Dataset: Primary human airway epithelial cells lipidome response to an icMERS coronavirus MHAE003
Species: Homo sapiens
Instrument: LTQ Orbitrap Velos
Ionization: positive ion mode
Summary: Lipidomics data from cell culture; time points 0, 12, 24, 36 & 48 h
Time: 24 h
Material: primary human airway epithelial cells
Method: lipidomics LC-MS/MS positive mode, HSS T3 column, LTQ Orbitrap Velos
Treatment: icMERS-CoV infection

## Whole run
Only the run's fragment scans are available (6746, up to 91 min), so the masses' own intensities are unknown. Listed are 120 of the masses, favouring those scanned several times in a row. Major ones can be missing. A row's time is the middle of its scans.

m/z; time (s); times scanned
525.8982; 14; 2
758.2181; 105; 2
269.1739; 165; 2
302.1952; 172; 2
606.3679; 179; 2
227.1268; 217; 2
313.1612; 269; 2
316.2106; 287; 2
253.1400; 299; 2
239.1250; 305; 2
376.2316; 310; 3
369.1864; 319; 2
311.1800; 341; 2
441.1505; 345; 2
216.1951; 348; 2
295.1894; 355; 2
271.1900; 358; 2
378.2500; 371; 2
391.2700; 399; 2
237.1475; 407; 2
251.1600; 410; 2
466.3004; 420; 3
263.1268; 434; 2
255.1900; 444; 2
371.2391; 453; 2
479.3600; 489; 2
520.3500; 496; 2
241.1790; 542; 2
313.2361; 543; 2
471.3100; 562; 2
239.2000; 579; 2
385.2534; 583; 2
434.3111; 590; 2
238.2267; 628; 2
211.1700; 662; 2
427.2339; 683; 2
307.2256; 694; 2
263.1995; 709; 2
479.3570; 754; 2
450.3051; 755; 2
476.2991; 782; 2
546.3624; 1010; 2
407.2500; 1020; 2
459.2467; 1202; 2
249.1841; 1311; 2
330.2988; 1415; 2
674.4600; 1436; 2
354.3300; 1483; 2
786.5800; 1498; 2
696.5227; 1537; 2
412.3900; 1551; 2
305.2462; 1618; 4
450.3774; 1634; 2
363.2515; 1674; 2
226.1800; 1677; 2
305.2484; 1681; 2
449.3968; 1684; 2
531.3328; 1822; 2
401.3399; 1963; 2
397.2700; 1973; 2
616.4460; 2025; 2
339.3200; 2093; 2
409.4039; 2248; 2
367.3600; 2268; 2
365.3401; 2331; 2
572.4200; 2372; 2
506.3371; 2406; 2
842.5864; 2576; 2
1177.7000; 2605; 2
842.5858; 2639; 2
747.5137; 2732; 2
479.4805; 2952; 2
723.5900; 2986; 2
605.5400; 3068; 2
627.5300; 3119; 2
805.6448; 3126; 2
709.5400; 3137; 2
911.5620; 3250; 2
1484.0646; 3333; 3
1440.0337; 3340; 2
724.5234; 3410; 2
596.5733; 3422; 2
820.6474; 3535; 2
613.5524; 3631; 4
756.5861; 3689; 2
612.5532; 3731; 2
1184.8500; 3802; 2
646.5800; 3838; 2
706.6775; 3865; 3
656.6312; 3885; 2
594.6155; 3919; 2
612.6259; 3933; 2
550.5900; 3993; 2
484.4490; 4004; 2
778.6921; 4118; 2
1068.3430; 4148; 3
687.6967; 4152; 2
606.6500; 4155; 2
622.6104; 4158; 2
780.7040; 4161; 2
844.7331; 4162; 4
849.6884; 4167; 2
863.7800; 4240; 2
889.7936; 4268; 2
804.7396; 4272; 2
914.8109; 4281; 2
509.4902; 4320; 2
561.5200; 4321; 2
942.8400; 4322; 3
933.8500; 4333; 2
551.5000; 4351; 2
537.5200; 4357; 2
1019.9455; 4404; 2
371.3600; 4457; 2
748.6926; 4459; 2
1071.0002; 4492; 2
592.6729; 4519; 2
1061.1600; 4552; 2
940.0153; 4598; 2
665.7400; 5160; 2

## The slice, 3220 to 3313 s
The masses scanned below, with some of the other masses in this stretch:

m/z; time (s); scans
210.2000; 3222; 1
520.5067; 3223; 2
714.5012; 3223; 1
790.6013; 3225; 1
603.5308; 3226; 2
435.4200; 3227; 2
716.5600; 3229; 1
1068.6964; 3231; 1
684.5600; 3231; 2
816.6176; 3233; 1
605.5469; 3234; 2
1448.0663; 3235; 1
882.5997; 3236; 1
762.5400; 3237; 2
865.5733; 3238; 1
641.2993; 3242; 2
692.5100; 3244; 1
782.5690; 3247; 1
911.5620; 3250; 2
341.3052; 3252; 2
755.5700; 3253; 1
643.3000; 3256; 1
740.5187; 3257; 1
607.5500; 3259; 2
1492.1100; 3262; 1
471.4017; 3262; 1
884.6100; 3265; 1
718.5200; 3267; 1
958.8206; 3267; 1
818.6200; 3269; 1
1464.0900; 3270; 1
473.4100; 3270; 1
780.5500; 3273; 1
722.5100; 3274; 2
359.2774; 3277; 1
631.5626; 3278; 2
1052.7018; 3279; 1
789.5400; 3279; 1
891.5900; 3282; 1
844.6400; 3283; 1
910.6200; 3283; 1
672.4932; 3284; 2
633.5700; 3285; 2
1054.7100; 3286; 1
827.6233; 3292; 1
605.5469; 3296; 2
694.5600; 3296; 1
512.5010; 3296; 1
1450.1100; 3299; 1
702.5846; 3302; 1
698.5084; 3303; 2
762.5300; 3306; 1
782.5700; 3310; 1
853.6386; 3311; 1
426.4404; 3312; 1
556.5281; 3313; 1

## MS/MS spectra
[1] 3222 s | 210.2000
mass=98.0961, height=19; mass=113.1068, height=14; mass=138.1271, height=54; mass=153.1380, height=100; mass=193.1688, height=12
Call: No confident formula. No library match.

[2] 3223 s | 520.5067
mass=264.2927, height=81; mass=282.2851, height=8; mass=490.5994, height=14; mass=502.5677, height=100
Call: The ion is C34H66NO2+. This scan alone may not settle the call. Much of the strong signal is not assigned to this ion.

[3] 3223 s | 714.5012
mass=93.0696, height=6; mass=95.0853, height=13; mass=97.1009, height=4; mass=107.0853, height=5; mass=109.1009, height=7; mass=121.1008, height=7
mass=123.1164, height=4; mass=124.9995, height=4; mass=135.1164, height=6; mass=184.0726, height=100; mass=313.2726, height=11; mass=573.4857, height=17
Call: The ion is C39H73NO8P+. Estimated probability 0.99. Likely class: Glycerophospholipids.
Fragment ions: 93.0696 C7H9+; 95.0853 C7H11+; 97.1009 C7H13+; 107.0853 C8H11+; 109.1009 C8H13+; 121.1008 C9H13+; 123.1164 C9H15+; 124.9995 C2H6O4P+; 135.1164 C10H15+; 184.0726 C5H15NO4P+; 313.2726 C19H37O3+; 573.4857 C37H65O4+

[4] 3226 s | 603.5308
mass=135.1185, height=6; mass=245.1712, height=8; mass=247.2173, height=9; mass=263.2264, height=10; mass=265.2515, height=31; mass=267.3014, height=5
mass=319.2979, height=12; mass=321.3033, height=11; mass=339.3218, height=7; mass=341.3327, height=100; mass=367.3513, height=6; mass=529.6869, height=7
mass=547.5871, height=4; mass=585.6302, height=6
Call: Ion formula probably C39H71O4+. Much of the strong signal is not assigned to this ion.

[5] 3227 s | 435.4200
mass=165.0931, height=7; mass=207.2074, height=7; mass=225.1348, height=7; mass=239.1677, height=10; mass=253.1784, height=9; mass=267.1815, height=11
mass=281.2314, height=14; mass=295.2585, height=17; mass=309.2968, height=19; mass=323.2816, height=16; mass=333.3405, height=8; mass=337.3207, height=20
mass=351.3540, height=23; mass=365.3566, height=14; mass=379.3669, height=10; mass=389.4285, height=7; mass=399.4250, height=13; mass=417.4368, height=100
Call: The ion is C29H55O2+. This scan alone may not settle the call. Much of the strong signal is not assigned to this ion.

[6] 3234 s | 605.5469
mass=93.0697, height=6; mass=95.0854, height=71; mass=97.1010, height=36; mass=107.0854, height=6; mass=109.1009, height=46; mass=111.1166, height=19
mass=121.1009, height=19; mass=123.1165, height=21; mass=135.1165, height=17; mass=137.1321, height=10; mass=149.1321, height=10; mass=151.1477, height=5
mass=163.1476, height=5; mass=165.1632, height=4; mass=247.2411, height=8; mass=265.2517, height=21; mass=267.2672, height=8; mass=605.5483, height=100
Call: Likely formula C39H74O5 ([M+H-H2O]+, ion C39H73O4+). Estimated probability 0.95. Likely class: Glycerolipids.
Fragment ions: 93.0697 C7H9+; 95.0854 C7H11+; 97.1010 C7H13+; 107.0854 C8H11+; 109.1009 C8H13+; 111.1166 C8H15+; 121.1009 C9H13+; 123.1165 C9H15+; 135.1165 C10H15+; 137.1321 C10H17+; 149.1321 C11H17+; 151.1477 C11H19+; 163.1476 C12H19+; 165.1632 C12H21+; 247.2411 C18H31+; 265.2517 C18H33O+; 267.2672 C18H35O+; 605.5483 C39H73O4+ (precursor)

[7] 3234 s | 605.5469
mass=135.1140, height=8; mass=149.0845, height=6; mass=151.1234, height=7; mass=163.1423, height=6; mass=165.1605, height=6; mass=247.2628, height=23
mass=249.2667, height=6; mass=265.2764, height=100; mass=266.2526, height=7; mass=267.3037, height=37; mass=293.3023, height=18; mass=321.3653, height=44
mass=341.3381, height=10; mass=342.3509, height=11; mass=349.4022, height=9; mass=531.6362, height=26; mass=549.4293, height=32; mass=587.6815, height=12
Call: Ion formula probably C39H73O4+.

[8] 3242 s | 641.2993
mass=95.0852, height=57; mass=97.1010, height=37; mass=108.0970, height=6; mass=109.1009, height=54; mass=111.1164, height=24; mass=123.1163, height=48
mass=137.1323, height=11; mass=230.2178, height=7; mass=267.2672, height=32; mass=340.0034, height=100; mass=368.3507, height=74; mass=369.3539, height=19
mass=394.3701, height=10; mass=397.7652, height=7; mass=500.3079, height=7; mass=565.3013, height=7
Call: Fragments with one fitting formula: 137.1323 C10H17+, 123.1163 C9H15+, 111.1164 C8H15+, 109.1009 C8H13+, 97.1010 C7H13+, 95.0852 C7H11+. No confident formula. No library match.

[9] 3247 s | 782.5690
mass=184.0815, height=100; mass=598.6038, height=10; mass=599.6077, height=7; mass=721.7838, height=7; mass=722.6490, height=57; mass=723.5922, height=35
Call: Ion formula probably C44H81NO8P+.

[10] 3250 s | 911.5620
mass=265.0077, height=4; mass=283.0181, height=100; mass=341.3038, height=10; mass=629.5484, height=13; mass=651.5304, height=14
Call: Lipid PI 38:3 (C47H85O13P, [M+Na]+); chains and positions are not fixed. Estimated probability 0.96.
Fragment ions: 265.0077 C6H11NaO8P+; 283.0181 C6H13NaO9P+; 341.3038 C21H41O3+

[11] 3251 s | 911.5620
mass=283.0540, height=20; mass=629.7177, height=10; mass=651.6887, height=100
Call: The ion is C47H85NaO13P+. This scan alone may not settle the call. Much of the strong signal is not assigned to this ion.

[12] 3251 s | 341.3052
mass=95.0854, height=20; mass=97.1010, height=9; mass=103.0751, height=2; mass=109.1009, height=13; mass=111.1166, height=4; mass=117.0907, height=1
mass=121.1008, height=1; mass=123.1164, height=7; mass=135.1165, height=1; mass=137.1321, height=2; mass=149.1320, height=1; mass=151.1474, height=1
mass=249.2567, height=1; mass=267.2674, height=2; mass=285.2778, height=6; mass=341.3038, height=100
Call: Likely the lipid MG 18:0 (C21H42O4, [M+H-H2O]+). Estimated probability 0.83.
Fragment ions: 95.0854 C7H11+; 97.1010 C7H13+; 103.0751 C5H11O2+; 109.1009 C8H13+; 111.1166 C8H15+; 117.0907 C6H13O2+; 121.1008 C9H13+; 123.1164 C9H15+; 135.1165 C10H15+; 137.1321 C10H17+; 149.1320 C11H17+; 151.1474 C11H19+; 249.2567 C18H33+; 267.2674 C18H35O+; 285.2778 C18H37O2+; 341.3038 C21H41O3+ (precursor)

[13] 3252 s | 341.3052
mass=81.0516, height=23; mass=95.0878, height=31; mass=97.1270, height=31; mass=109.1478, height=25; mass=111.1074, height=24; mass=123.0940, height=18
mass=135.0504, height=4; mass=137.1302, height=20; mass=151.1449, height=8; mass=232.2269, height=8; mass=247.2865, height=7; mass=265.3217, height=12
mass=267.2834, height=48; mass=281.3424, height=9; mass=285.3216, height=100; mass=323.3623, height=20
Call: The ion is C21H41O3+. This scan alone may not settle the call. Much of the strong signal is not assigned to this ion.

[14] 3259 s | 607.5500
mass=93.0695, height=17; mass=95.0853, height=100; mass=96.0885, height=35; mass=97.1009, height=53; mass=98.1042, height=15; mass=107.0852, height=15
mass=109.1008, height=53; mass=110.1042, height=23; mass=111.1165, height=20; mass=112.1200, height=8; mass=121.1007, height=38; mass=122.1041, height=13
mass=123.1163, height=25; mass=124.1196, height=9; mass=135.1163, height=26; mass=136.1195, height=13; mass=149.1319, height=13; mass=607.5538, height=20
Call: Fragments with one fitting formula: 149.1319 C11H17+, 135.1163 C10H15+, 123.1163 C9H15+, 121.1007 C9H13+, 111.1165 C8H15+, 109.1008 C8H13+, 107.0852 C8H11+, 97.1009 C7H13+, 95.0853 C7H11+, 93.0695 C7H9+. No confident formula. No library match.

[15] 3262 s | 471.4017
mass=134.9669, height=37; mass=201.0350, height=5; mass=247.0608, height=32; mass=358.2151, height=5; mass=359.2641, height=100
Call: Ion formula probably C28H55O5+. Another ion of the same compound would help confirm this. Much of the strong signal is not assigned to this ion.

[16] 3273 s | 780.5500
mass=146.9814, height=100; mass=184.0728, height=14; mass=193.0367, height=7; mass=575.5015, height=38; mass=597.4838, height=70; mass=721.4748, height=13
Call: Likely formula C42H80NO8P ([M+Na]+, ion C42H80NNaO8P+). Estimated probability 0.83. Likely class: Glycerophospholipids.
Fragment ions: 146.9814 C2H5NaO4P+; 721.4748 C39H71NaO8P+

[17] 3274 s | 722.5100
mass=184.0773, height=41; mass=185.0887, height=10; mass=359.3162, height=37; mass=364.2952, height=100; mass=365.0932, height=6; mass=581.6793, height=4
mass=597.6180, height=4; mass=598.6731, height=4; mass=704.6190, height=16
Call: Ion formula probably C41H73NO7P+. Estimated probability 0.60.
Fragment ions: 359.3162 C21H43O4+; 364.2952 C19H43NO3P+

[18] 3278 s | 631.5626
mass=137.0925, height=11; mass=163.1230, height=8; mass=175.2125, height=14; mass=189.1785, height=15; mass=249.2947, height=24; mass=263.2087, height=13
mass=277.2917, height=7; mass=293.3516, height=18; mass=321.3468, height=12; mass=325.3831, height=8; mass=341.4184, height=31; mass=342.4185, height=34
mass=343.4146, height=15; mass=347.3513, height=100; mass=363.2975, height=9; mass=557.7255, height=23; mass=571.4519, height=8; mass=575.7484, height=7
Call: The ion is C41H75O4+. This scan alone may not settle the call.

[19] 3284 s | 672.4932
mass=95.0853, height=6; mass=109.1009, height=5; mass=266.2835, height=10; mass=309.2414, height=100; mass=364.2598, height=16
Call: The ion is C37H71NO7P+. Estimated probability 0.99. Likely class: Glycerophospholipids.
Fragment ions: 95.0853 C7H11+; 109.1009 C8H13+; 266.2835 C18H36N+; 309.2414 C19H33O3+; 364.2598 C18H39NO4P+

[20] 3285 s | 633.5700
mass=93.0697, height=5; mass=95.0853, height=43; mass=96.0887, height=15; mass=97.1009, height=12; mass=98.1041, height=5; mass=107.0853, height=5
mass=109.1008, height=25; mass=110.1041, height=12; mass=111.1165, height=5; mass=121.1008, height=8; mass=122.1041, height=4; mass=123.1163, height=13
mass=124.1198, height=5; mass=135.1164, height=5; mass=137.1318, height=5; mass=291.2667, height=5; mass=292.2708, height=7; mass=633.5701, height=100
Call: Fragments with one fitting formula: 137.1318 C10H17+, 135.1164 C10H15+, 123.1163 C9H15+, 121.1008 C9H13+, 111.1165 C8H15+, 109.1008 C8H13+, 107.0853 C8H11+, 97.1009 C7H13+, 95.0853 C7H11+, 93.0697 C7H9+. No confident formula. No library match.

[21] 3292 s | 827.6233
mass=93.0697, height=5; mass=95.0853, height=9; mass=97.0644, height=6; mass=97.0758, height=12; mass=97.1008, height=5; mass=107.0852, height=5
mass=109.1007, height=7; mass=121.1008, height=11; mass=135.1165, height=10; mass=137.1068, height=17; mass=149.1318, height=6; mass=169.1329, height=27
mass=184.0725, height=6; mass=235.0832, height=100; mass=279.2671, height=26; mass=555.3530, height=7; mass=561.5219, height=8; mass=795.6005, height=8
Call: Ion formula probably C46H88N2O8P+. Estimated probability 0.63.
Fragment ions: 93.0697 C7H9+; 95.0853 C7H11+; 97.0644 C6H9O+; 97.0758 C5H9N2+; 97.1008 C7H13+; 107.0852 C8H11+; 109.1007 C8H13+; 121.1008 C9H13+; 135.1165 C10H15+; 137.1068 C8H13N2+; 149.1318 C11H17+; 169.1329 C9H17N2O+; 184.0725 C5H15NO4P+; 235.0832 C8H16N2O4P+; 279.2671 C19H35O+; 555.3530 C29H52N2O6P+; 561.5219 C37H69O3+; 795.6005 C45H84N2O7P+

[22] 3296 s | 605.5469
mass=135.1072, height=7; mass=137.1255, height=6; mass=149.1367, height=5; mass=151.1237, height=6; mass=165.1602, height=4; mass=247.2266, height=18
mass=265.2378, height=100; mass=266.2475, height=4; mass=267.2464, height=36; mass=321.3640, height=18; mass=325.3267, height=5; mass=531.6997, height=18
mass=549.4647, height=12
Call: Ion formula probably C39H73O4+.

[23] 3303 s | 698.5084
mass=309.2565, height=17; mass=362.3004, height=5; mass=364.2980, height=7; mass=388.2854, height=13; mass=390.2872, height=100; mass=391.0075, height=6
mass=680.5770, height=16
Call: Ion formula probably C39H73NO7P+. Estimated probability 0.51.
Fragment ions: 309.2565 C23H33+; 388.2854 C24H38NO3+

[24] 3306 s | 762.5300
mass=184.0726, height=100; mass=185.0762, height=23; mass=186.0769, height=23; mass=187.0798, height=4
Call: Likely formula C40H76NO10P ([M+H]+, ion C40H77NO10P+). Estimated probability 0.97. Likely class: Glycerophospholipids.
Fragment ions: 184.0726 C5H15NO4P+

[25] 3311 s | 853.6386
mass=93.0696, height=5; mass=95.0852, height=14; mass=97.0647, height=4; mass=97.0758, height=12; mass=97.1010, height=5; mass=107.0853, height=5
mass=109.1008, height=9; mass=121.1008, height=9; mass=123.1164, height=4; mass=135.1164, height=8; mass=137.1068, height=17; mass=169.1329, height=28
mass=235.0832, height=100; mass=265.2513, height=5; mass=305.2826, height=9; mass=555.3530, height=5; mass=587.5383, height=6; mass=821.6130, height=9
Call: Fragments with one fitting formula: 137.1068 C8H13N2+, 135.1164 C10H15+, 121.1008 C9H13+, 109.1008 C8H13+, 107.0853 C8H11+, 97.0758 C5H9N2+, 95.0852 C7H11+, 93.0696 C7H9+. No confident formula. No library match.

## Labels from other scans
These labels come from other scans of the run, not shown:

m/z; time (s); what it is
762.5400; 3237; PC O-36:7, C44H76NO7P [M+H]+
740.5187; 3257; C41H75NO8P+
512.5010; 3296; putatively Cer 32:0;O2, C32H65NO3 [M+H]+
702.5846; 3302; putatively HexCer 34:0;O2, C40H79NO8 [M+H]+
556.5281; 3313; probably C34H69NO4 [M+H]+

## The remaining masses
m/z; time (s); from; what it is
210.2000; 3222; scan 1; unassigned
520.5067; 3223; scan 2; probably C34H66NO2+ (the spectrum may be mixed)
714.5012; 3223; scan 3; C39H73NO8P+
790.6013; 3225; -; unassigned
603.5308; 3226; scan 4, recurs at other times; tentatively C39H71O4+ (the spectrum may be mixed) (perhaps background, or a peak's tail)
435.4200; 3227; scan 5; probably C29H55O2+ (the spectrum may be mixed)
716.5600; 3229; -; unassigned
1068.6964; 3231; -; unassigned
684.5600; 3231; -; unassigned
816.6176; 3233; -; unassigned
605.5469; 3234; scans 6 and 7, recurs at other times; probably C39H74O5 [M+H-H2O]+ (perhaps background, or a peak's tail)
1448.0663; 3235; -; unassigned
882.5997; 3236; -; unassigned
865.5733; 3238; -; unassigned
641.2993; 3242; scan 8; unassigned
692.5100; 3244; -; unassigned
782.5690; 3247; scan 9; tentatively C44H81NO8P+
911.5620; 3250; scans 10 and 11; PI 38:3, C47H85O13P [M+Na]+
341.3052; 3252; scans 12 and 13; likely MG 18:0, C21H42O4 [M+H-H2O]+
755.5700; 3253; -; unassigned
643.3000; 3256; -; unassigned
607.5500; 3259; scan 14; unassigned
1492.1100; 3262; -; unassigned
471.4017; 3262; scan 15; tentatively C28H55O5+ (the spectrum may be mixed)
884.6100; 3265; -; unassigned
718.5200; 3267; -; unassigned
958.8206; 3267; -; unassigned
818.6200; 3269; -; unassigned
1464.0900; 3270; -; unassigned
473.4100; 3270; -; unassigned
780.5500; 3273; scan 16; probably C42H80NO8P [M+Na]+
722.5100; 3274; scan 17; tentatively C41H73NO7P+
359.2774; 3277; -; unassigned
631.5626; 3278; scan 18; probably C41H75O4+
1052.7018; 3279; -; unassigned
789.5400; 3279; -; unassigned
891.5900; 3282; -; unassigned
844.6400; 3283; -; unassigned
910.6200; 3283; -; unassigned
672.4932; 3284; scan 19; C37H71NO7P+
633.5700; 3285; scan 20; unassigned
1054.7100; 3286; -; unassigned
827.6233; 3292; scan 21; tentatively C46H88N2O8P+
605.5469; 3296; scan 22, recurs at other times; tentatively C39H73O4+ (perhaps background, or a peak's tail)
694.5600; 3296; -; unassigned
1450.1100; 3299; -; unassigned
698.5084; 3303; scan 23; tentatively C39H73NO7P+
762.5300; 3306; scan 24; probably C40H76NO10P [M+H]+
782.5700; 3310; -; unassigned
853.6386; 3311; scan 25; unassigned
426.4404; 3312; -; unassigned